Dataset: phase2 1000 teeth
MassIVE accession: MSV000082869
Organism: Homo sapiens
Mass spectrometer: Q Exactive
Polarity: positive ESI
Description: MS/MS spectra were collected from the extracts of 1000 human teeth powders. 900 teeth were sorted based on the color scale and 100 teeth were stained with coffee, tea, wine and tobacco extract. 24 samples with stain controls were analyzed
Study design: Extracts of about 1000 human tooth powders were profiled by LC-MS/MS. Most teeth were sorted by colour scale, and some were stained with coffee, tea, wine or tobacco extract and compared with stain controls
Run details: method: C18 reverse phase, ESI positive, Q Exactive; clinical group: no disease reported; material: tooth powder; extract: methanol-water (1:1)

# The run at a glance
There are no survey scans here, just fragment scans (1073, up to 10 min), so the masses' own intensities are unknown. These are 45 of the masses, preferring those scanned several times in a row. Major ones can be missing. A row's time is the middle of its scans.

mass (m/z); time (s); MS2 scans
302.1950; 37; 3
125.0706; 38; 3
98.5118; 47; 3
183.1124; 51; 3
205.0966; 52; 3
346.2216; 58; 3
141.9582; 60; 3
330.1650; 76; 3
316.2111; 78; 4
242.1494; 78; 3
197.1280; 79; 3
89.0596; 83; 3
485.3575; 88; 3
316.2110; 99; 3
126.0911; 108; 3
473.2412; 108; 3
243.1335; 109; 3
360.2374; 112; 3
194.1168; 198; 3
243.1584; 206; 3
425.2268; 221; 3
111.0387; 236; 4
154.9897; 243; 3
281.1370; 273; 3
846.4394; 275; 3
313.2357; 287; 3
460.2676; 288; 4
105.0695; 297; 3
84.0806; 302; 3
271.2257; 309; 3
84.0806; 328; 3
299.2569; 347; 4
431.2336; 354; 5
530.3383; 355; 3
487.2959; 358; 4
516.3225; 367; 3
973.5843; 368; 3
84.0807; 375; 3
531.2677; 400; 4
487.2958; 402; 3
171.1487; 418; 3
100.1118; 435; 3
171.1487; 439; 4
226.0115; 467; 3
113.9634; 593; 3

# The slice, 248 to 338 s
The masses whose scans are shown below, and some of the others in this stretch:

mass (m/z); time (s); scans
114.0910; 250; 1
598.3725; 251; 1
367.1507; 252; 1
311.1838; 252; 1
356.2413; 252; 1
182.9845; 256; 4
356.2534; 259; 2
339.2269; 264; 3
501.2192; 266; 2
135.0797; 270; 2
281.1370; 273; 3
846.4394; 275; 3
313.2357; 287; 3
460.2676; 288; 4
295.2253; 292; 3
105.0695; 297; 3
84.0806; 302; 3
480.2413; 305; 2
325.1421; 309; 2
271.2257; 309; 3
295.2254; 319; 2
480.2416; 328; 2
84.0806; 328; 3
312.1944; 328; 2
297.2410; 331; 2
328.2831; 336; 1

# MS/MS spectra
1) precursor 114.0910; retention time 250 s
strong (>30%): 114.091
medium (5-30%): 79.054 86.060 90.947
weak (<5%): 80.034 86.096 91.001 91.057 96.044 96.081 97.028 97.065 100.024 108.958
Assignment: Ion formula C6H12NO+; adduct and structure open.

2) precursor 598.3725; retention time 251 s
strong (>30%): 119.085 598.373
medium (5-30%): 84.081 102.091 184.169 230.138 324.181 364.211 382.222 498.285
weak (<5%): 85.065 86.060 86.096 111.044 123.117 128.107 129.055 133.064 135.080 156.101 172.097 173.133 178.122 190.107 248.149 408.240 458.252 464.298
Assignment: Candidate ion formulas, none certain: C35H52NO7+, score 0.75. If C35H52NO7+: peaks explained: 498.285 C29H40NO6+, 464.298 C26H42NO6+, 458.252 C26H36NO6+, 382.222 C20H32NO6+, 364.211 C20H30NO5+, 324.181 C17H26NO5+, 248.149 C11H22NO5+, 230.138 C11H20NO4+, 190.107 C8H16NO4+, 184.169 C11H22NO+, 133.064 C9H9O+, 128.107 C7H14NO+, 119.085 C9H11+, 111.044 C6H7O2+, 102.091 C5H12NO+, 86.096 C5H12N+, 85.065 C5H9O+, 84.081 C5H10N+.

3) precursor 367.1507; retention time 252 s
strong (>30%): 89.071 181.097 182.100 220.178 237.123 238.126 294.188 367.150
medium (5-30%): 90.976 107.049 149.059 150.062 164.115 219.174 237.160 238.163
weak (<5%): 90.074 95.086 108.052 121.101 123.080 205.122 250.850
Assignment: Tentative composition C17H28KO6+. This ion alone may not settle the call. Some main peaks are unassigned, so the spectrum may be mixed.

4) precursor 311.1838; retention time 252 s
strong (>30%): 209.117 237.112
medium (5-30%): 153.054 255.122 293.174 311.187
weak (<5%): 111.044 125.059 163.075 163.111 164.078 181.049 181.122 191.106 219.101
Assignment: C17H27O5+; most likely C17H26O5 as [M+H]+. No structure assigned.
Peak assignments: m/z 153.054 C8H9O3+; m/z 181.049 C9H9O4+; m/z 191.106 C12H15O2+; m/z 209.117 C12H17O3+; m/z 237.112 C13H17O4+ (loss of C4H10O); m/z 255.122 C13H19O5+ (loss of C4H8); m/z 293.174 C17H25O4+ (loss of H2O); m/z 311.187 C17H27O5+ (precursor)

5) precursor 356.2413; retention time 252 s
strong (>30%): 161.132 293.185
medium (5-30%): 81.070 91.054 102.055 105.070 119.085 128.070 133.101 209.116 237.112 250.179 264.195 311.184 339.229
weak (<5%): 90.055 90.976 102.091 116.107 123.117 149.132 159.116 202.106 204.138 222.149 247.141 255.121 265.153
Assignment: Tentative composition C19H34NO5+. This scan alone may not settle the call. Some main peaks are unassigned, so the spectrum may be mixed.

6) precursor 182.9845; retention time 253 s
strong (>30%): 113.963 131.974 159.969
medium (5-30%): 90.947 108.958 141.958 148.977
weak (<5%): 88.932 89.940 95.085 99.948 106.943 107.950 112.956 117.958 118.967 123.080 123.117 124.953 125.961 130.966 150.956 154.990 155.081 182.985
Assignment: Reads as iron adduct ion (FeC5H7N2O2+).

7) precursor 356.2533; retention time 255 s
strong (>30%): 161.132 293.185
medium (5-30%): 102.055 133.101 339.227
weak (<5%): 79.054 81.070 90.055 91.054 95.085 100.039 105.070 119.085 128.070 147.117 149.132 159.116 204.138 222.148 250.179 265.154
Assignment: C18H34N3O4+; most likely C18H30N2O4 as [M+NH4]+. No structure assigned.
Peak assignments: m/z 102.055 C4H8NO2+; m/z 128.070 C6H10NO2+; m/z 133.101 C10H13+; m/z 161.132 C12H17+; m/z 250.179 C15H24NO2+; m/z 293.185 C16H25N2O3+; m/z 339.227 C18H31N2O4+ (loss of NH3)

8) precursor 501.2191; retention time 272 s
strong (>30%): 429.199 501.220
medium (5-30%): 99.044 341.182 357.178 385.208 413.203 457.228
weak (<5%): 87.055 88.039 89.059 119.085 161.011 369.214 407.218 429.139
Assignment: C24H34N2NaO8+; most likely C24H34N2O8 as [M+Na]+. No structure assigned.
Peak assignments: m/z 99.044 C5H7O2+; m/z 341.182 C18H26N2NaO3+; m/z 357.178 C18H26N2NaO4+; m/z 385.208 C20H30N2NaO4+; m/z 413.203 C21H30N2NaO5+ (loss of C3H4O3); m/z 429.199 C21H30N2NaO6+ (loss of C3H4O2); m/z 457.228 C23H34N2NaO6+ (loss of CO2); m/z 501.220 C24H34N2NaO8+ (precursor)

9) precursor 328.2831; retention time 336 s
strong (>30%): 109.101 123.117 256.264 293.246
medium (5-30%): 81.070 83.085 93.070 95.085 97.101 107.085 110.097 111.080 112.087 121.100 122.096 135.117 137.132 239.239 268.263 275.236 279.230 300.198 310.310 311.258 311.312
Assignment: Ion formula C19H38NO3+; adduct and structure open.
Peak assignments: m/z 81.070 C6H9+; m/z 83.085 C6H11+; m/z 93.070 C7H9+; m/z 95.085 C7H11+; m/z 97.101 C7H13+; m/z 107.085 C8H11+; m/z 109.101 C8H13+; m/z 111.080 C7H11O+; m/z 121.100 C9H13+; m/z 123.117 C9H15+; m/z 135.117 C10H15+; m/z 137.132 C10H17+; m/z 256.264 C16H34NO+ (loss of C3H4O2); m/z 268.263 C17H34NO+ (loss of C2H4O2); m/z 275.236 C19H31O+ (loss of 2 H2O + NH3); m/z 279.230 C18H31O2+; m/z 293.246 C19H33O2+ (loss of H2O + NH3); m/z 311.258 C19H35O3+ (loss of NH3)

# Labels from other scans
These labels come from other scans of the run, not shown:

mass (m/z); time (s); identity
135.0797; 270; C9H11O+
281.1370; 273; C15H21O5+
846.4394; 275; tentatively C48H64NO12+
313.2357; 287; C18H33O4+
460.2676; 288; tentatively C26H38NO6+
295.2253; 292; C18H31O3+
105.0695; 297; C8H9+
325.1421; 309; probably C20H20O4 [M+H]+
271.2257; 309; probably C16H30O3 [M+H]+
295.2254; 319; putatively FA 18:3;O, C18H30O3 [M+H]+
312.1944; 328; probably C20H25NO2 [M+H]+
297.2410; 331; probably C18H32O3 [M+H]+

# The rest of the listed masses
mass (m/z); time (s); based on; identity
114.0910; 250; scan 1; probably C6H12NO+
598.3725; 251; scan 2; unknown
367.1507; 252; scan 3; tentatively C17H28KO6+ (the spectrum may be mixed)
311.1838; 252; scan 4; probably C17H26O5 [M+H]+
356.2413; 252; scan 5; tentatively C19H34NO5+ (the spectrum may be mixed)
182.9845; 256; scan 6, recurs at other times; probably an iron adduct ion (perhaps background, or a peak's tail)
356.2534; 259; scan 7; probably C18H30N2O4 [M+NH4]+
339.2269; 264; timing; probably [M+H]+ of the molecule that gives 356.2534 (C18H30N2O4)
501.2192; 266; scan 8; probably C24H34N2O8 [M+Na]+
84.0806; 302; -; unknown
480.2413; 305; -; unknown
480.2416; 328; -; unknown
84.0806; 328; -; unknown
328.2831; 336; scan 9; C19H38NO3+

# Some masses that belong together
- At 259 s, 2 masses probably come from one molecule, C18H30N2O4: 356.2534 [M+NH4]+ and 339.2269 [M+H]+.